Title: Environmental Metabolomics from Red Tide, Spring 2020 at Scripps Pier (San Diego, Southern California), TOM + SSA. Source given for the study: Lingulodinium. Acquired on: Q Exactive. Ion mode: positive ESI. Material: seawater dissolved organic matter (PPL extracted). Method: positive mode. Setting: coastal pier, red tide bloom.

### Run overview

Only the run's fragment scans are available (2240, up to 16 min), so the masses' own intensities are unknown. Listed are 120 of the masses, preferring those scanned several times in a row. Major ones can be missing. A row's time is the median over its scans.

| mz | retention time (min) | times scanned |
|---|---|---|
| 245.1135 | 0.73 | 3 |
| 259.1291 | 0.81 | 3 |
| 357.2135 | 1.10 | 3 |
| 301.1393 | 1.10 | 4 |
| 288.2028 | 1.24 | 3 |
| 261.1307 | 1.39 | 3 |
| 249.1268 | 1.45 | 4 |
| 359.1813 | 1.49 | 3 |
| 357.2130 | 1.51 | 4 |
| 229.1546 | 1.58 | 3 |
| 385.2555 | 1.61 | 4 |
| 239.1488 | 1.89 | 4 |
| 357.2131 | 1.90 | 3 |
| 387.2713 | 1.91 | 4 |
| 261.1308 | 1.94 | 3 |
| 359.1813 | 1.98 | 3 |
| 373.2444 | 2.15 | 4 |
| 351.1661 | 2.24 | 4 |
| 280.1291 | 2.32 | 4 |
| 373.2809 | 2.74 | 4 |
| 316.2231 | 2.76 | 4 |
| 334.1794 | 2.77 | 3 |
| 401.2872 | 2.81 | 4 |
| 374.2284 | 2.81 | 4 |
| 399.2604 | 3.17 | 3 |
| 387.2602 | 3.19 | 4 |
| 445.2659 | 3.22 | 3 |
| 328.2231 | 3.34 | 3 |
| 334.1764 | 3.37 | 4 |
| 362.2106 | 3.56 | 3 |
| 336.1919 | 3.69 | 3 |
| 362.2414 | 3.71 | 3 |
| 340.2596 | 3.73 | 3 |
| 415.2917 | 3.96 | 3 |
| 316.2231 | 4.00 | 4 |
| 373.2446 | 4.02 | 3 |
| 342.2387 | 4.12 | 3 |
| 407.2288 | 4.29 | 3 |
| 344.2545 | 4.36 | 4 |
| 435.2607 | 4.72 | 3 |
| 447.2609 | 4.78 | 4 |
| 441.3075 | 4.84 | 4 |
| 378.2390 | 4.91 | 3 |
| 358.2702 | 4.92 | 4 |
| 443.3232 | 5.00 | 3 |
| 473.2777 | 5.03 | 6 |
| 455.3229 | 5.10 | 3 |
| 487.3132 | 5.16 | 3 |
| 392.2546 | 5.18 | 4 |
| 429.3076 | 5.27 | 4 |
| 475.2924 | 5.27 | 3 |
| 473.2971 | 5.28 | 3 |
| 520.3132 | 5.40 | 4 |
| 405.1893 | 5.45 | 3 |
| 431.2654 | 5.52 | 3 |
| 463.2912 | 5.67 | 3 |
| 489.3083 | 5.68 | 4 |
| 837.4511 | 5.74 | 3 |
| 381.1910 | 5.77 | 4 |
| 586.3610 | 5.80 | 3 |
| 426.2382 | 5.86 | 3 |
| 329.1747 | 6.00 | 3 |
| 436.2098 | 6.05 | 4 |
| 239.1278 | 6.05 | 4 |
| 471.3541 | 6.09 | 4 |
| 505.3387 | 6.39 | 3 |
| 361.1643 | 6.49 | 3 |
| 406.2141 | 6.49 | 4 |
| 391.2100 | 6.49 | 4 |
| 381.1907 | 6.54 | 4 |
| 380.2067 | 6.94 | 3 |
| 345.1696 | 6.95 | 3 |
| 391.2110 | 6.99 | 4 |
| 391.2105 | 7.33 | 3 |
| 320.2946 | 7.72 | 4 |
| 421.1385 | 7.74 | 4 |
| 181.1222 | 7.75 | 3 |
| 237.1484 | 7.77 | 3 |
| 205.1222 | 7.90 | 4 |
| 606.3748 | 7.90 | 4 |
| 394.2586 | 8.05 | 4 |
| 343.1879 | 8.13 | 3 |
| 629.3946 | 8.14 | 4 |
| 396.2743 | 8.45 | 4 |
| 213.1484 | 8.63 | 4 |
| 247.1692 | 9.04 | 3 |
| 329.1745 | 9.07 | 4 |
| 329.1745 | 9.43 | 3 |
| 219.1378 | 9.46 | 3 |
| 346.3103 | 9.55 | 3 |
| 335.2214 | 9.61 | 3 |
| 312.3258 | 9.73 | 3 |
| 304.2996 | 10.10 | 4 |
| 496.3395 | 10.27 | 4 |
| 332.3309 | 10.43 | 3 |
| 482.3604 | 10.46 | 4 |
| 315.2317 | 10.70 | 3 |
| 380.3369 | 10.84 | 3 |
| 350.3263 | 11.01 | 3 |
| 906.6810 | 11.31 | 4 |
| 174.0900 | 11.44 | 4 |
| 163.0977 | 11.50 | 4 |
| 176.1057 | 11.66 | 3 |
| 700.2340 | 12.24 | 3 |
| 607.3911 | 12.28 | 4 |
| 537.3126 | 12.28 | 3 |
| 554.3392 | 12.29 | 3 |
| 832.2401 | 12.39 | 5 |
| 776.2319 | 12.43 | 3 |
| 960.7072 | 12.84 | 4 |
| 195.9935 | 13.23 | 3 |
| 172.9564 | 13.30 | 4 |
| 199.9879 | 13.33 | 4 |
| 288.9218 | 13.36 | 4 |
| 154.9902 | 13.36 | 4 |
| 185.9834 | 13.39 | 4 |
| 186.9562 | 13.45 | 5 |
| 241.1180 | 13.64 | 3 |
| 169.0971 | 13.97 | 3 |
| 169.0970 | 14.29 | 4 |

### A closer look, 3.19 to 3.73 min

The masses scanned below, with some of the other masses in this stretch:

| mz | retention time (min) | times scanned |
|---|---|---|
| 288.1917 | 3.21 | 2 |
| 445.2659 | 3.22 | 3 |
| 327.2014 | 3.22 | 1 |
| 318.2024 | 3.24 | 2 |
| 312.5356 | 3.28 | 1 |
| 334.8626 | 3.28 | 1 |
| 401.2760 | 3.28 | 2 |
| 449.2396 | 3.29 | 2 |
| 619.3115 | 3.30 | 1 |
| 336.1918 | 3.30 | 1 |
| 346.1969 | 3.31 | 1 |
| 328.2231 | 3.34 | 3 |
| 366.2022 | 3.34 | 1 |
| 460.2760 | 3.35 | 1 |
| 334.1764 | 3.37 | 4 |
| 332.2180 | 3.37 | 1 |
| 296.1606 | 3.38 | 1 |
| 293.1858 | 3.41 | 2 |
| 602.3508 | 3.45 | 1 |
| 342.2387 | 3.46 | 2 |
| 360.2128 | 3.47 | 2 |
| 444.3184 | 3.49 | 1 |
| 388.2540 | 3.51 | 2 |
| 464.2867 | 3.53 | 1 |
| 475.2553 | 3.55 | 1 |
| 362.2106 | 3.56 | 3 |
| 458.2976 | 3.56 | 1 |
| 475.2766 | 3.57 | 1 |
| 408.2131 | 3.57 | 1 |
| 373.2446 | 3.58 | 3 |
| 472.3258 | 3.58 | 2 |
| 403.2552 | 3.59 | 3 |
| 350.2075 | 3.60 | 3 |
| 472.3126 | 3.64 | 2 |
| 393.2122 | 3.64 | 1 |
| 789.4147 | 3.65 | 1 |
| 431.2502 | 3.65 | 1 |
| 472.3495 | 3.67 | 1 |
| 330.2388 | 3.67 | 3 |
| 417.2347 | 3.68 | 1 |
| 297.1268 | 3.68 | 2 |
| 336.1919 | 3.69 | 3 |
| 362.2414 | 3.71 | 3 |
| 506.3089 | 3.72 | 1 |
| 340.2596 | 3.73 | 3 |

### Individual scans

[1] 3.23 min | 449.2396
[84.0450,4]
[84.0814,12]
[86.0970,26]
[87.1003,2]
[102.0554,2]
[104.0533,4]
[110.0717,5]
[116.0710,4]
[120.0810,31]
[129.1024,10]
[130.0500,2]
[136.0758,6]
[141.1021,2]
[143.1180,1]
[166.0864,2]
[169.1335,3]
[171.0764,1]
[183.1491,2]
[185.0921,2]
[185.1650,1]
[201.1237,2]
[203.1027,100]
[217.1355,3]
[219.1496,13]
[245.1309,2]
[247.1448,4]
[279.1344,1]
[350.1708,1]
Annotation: Fragments: 219.1496 C13H19N2O+, 203.1027 C8H15N2O4+, 136.0758 C8H10NO+, 110.0717 C5H8N3+, 86.0970 C5H12N+, 84.0814 C5H10N+. Ion C22H33N4O6+, likely [M+H]+ of C22H32N4O6; structure open. Likely class: Polypeptides.
Chance of each structure for C22H32N4O6 [M+H]+: 16% CC(C)C(N)C(=O)NC(Cc1ccccc1)C(=O)N1CCCC1C(=O)NC(CO)C(=O)O (in silico) | 3% CC(C)C(NC(=O)C(N)Cc1ccccc1)C(=O)N1CCCC1C(=O)NC(CO)C(=O)O (in silico) | 81% none of these

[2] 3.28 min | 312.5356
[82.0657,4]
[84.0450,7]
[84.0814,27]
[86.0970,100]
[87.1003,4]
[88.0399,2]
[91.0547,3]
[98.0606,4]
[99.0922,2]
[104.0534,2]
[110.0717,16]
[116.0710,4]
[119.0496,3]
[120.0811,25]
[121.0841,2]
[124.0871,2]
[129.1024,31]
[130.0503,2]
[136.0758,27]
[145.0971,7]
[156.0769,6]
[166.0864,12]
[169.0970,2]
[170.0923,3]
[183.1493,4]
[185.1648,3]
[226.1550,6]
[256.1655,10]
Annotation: By mass alone: 110.0717 C5H8N3+, 86.0970 C5H12N+, 84.0814 C5H10N+, 84.0450 C4H6NO+. Commonly read as 110.0717 (histidine immonium), 86.0970 (leucine or isoleucine immonium), 84.0814 (lysine or pipecolate immonium), though other structures fit.

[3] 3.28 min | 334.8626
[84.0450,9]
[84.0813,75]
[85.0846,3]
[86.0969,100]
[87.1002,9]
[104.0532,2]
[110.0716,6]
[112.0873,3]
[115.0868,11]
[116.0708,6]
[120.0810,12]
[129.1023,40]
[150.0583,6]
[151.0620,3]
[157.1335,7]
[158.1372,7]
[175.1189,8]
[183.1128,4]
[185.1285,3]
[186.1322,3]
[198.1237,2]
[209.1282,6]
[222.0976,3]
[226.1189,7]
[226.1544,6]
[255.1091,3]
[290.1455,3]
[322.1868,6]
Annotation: By mass alone: 116.0708 C5H10NO2+, 115.0868 C5H11N2O+, 86.0969 C5H12N+, 84.0813 C5H10N+, 84.0450 C4H6NO+. Commonly read as 86.0969 (leucine or isoleucine immonium), 84.0813 (lysine or pipecolate immonium), though other structures fit.

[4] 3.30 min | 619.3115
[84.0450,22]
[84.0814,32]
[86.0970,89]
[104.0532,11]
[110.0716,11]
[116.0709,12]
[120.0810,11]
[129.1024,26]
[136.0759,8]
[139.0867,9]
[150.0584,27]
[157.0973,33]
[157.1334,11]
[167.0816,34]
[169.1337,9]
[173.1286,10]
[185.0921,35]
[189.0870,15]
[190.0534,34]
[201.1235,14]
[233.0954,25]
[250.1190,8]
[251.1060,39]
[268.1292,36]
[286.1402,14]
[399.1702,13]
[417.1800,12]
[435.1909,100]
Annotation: By mass alone: 167.0816 C8H11N2O2+, 157.0973 C7H13N2O2+, 86.0970 C5H12N+, 84.0814 C5H10N+, 84.0450 C4H6NO+. Commonly read as 86.0970 (leucine or isoleucine immonium), 84.0814 (lysine or pipecolate immonium), 84.0450 (glutamate or glutamine fragment), though other structures fit. Ranked ion formulas (unconfirmed): C26H47N6O9S+, score 0.15.

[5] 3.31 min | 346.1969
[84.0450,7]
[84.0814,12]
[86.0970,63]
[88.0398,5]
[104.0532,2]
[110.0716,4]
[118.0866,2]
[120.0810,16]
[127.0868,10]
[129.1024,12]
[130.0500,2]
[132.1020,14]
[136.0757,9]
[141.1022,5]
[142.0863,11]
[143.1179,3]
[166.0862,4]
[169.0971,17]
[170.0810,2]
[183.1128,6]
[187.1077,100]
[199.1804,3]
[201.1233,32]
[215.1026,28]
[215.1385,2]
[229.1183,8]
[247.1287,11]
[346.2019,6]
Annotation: Ion C15H28N3O6+, likely [M+H]+ of C15H27N3O6; structure open. Likely class: Polypeptides.
Chance of each structure for C15H27N3O6 [M+H]+: 6% Val-Asp-Ile, CCC(C)C(NC(=O)C(CC(=O)O)NC(=O)C(N)C(C)C)C(=O)O | 4% Asp-Val-Ile, CCC(C)C(NC(=O)C(NC(=O)C(N)CC(=O)O)C(C)C)C(=O)O | 4% Leu-Asp-Val, CC(C)CC(N)C(=O)NC(CC(=O)O)C(=O)NC(C(=O)O)C(C)C | 3% Val-Asp-Leu, CC(C)CC(NC(=O)C(CC(=O)O)NC(=O)C(N)C(C)C)C(=O)O | 3% Asp-Val-Leu, CC(C)CC(NC(=O)C(NC(=O)C(N)CC(=O)O)C(C)C)C(=O)O | 80% none of these

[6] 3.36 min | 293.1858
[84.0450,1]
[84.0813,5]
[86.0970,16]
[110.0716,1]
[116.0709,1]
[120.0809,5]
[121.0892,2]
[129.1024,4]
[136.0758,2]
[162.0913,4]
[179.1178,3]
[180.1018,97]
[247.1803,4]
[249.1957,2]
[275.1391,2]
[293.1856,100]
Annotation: Fragment formulas: 180.1018 C10H14NO2+, 86.0970 C5H12N+, 84.0813 C5H10N+. The ion is C16H25N2O3+. Likely class: Carboxylic acids and derivatives.

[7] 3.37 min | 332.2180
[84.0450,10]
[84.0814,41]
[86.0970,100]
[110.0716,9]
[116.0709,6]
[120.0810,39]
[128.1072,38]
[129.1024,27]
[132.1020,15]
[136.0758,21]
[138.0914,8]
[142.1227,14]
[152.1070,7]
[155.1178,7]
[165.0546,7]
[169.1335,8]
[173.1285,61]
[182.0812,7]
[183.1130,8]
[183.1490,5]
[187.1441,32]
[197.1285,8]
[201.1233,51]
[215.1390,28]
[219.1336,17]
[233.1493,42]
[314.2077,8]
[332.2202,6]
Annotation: Ion C15H30N3O5+, likely [M+H]+ of C15H29N3O5; structure open. Likely class: Polypeptides.
Chance of each structure for C15H29N3O5 [M+H]+: 8% Val-Thr-Ile, CCC(C)C(NC(=O)C(NC(=O)C(N)C(C)C)C(C)O)C(=O)O | 6% Val-Thr-Leu, CC(C)CC(NC(=O)C(NC(=O)C(N)C(C)C)C(C)O)C(=O)O | 86% none of these

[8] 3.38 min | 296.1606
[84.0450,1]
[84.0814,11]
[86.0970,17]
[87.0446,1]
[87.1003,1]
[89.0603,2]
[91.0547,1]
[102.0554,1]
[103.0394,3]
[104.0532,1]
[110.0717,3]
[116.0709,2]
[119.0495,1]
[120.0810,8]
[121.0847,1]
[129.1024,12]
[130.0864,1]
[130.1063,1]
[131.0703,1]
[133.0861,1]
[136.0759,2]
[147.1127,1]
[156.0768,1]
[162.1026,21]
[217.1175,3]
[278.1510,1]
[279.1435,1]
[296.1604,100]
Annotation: Fragments: 162.1026 C9H12N3+, 86.0970 C5H12N+. Tentative composition C14H22N3O4+. Likely class: Carboxylic acids and derivatives.

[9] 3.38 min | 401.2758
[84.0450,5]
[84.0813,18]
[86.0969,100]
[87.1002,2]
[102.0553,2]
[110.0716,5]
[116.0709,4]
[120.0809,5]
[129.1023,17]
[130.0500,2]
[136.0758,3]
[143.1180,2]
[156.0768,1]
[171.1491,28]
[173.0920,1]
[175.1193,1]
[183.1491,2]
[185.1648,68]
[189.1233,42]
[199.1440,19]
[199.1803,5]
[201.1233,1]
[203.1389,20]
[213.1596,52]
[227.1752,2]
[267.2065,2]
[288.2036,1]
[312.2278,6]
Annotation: Ion C19H37N4O5+, likely [M+H]+ of C19H36N4O5; structure open.

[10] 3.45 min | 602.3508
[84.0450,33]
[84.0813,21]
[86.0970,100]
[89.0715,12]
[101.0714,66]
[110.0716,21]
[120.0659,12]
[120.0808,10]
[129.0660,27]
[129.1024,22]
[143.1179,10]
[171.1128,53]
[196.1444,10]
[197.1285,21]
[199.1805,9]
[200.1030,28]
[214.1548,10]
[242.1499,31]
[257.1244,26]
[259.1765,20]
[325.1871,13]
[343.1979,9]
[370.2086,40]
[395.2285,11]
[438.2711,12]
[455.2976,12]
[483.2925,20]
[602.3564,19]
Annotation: Ion C26H48N7O9+, likely [M+H]+ of C26H47N7O9; structure open.

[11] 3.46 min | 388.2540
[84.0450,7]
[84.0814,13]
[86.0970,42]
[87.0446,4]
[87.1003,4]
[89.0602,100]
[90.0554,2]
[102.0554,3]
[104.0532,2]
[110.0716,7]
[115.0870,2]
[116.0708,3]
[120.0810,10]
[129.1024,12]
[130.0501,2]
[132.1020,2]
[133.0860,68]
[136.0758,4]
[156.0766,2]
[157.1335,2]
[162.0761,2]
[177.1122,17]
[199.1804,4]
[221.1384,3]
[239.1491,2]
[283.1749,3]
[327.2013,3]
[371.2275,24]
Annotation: The ion is C16H38NO9+.

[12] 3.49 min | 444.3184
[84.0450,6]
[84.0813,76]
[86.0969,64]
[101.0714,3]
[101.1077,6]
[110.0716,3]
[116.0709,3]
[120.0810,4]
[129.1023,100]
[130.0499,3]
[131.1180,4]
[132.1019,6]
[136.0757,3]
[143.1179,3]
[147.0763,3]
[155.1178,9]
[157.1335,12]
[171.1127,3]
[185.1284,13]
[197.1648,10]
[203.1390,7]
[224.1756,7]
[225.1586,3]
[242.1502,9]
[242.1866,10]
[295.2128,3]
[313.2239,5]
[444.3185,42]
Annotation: Assigned product ions: 242.1866 C12H24N3O2+, 197.1648 C11H21N2O+, 185.1284 C9H17N2O2+, 157.1335 C8H17N2O+, 86.0969 C5H12N+, 84.0813 C5H10N+. Ion C21H42N5O5+, likely [M+H]+ of C21H41N5O5; structure open.

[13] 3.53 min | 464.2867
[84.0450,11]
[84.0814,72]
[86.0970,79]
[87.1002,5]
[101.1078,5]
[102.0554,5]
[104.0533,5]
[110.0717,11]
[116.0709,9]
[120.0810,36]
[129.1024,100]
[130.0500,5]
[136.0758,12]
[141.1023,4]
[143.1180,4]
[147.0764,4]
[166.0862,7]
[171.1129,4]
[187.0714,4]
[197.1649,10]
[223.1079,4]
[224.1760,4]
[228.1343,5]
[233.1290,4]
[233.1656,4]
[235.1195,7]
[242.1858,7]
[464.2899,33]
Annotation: The ion is C23H38N5O5+. Likely class: Polypeptides.

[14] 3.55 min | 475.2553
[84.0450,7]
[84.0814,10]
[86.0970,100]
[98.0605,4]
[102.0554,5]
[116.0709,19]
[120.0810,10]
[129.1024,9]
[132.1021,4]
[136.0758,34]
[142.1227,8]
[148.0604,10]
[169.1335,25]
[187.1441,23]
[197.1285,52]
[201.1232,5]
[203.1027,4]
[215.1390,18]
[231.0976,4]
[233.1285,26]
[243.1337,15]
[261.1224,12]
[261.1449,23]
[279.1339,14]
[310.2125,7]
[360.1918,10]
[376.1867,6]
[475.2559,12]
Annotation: Assigned ions: 233.1285 C13H17N2O2+, 197.1285 C10H17N2O2+, 136.0758 C8H10NO+, 86.0970 C5H12N+. Ion C24H35N4O6+, likely [M+H]+ of C24H34N4O6; structure open. Likely class: Polypeptides.
Chance of each structure for C24H34N4O6 [M+H]+: 15% CC(C)C(N)C(=O)N1CCCC1C(=O)NC(Cc1ccc(O)cc1)C(=O)N1CCCC1C(=O)O (in silico) | 85% none of these

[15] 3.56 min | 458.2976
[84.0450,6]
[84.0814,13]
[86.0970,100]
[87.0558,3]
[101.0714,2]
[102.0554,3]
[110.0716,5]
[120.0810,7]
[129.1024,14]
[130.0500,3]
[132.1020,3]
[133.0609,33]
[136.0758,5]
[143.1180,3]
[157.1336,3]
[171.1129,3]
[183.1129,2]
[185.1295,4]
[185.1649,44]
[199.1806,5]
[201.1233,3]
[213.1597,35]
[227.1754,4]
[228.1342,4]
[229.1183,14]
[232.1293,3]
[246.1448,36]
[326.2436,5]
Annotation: Fragments: 246.1448 C10H20N3O4+, 229.1183 C10H17N2O4+, 213.1597 C11H21N2O2+, 185.1649 C10H21N2O+, 133.0609 C4H9N2O3+, 86.0970 C5H12N+. Ion C21H40N5O6+, likely [M+H]+ of C21H39N5O6; structure open.

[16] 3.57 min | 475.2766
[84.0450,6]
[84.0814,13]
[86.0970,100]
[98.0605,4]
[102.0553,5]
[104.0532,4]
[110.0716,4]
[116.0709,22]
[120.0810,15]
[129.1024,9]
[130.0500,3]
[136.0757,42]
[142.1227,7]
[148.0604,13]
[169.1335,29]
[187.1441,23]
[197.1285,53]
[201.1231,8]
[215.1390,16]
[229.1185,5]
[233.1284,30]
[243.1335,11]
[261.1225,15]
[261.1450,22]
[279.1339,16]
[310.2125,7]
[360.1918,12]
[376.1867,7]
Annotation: Ion C21H39N4O8+, likely [M+H]+ of C21H38N4O8; structure open.

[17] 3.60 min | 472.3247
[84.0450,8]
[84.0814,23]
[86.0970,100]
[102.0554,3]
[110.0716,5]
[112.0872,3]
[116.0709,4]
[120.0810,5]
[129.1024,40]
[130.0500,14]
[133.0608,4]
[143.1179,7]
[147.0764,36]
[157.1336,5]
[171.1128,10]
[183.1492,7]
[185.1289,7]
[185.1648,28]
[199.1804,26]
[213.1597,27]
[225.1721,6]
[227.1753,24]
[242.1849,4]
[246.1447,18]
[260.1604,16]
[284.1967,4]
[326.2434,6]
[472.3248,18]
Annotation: By mass alone: 171.1128 C8H15N2O2+, 147.0764 C5H11N2O3+, 130.0500 C5H8NO3+, 86.0970 C5H12N+, 84.0814 C5H10N+. Commonly read as 86.0970 (leucine or isoleucine immonium), 84.0814 (lysine or pipecolate immonium), though other structures fit.

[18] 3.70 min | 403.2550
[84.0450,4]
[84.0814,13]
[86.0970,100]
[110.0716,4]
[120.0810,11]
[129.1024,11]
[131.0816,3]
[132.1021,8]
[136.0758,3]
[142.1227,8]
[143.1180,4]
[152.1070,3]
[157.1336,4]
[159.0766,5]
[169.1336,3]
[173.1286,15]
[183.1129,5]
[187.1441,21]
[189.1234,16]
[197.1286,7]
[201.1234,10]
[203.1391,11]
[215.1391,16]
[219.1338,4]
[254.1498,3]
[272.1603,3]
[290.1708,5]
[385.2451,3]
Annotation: Fragments: 215.1391 C10H19N2O3+, 189.1234 C8H17N2O3+, 187.1441 C9H19N2O2+, 173.1286 C8H17N2O2+, 86.0970 C5H12N+, 84.0814 C5H10N+. Tentative composition C18H35N4O6+.

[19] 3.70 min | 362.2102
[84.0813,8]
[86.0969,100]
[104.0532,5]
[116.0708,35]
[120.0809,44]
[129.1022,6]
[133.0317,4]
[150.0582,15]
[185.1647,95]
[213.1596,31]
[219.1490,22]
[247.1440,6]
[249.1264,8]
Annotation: [M+H]+ of C16H31N3O4S; a weak lead is Leu-Val-Met, CSCCC(NC(=O)C(NC(=O)C(N)CC(C)C)C(C)C)C(=O)O or something close to it.

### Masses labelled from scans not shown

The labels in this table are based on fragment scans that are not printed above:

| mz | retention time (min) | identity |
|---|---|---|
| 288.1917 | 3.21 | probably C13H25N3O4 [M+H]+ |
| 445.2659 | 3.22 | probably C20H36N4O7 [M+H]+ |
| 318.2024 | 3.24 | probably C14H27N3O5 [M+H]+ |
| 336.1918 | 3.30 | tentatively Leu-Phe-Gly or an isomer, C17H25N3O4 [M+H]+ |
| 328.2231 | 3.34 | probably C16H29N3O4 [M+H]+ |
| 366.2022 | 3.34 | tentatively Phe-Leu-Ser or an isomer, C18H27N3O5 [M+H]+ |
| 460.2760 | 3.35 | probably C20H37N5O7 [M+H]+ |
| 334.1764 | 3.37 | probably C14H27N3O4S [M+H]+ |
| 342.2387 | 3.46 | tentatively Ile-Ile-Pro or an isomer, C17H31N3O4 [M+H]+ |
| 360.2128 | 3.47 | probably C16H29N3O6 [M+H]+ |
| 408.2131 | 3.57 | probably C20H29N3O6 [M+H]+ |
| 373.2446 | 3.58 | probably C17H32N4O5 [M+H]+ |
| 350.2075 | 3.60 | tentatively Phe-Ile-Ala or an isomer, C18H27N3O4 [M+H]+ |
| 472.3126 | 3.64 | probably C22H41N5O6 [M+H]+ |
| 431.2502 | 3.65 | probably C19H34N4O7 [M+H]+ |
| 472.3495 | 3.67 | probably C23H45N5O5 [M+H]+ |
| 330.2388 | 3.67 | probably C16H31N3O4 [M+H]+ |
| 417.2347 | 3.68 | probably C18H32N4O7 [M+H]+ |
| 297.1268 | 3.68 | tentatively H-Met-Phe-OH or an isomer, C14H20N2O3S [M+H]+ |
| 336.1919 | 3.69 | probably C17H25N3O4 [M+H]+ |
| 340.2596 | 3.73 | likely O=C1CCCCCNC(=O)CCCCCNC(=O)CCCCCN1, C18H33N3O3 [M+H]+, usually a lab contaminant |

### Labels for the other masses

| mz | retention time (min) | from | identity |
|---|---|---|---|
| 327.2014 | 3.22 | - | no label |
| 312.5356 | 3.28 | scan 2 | no label |
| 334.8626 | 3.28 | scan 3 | no label |
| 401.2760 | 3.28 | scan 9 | probably C19H36N4O5 [M+H]+ |
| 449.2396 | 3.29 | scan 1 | probably C22H32N4O6 [M+H]+ |
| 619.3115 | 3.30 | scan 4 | no label |
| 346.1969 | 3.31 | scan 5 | probably C15H27N3O6 [M+H]+ |
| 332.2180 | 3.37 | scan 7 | probably C15H29N3O5 [M+H]+ |
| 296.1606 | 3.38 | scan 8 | tentatively C14H22N3O4+ |
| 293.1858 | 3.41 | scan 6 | C16H25N2O3+ |
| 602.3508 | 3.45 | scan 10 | probably C26H47N7O9 [M+H]+ |
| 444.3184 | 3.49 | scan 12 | probably C21H41N5O5 [M+H]+ |
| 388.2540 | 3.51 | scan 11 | C16H38NO9+ |
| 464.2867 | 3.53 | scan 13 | C23H38N5O5+ |
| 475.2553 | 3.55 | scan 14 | probably C24H34N4O6 [M+H]+ |
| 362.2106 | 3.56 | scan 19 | tentatively Leu-Val-Met or an isomer, C16H31N3O4S [M+H]+ |
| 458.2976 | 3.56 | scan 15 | probably C21H39N5O6 [M+H]+ |
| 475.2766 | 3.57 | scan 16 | probably C21H38N4O8 [M+H]+ |
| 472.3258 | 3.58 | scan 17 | no label |
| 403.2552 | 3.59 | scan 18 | tentatively C18H35N4O6+ |
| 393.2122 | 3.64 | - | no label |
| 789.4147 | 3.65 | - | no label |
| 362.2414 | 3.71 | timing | probably [M+Na]+ of the molecule that gives 340.2596 (likely O=C1CCCCCNC(=O)CCCCCNC(=O)CCCCCN1), usually a lab contaminant |
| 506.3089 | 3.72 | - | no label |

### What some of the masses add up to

- At 3.73 min, 2 masses probably come from one molecule, likely O=C1CCCCCNC(=O)CCCCCNC(=O)CCCCCN1 (C18H33N3O3), usually a lab contaminant: 340.2596 [M+H]+ and 362.2414 [M+Na]+.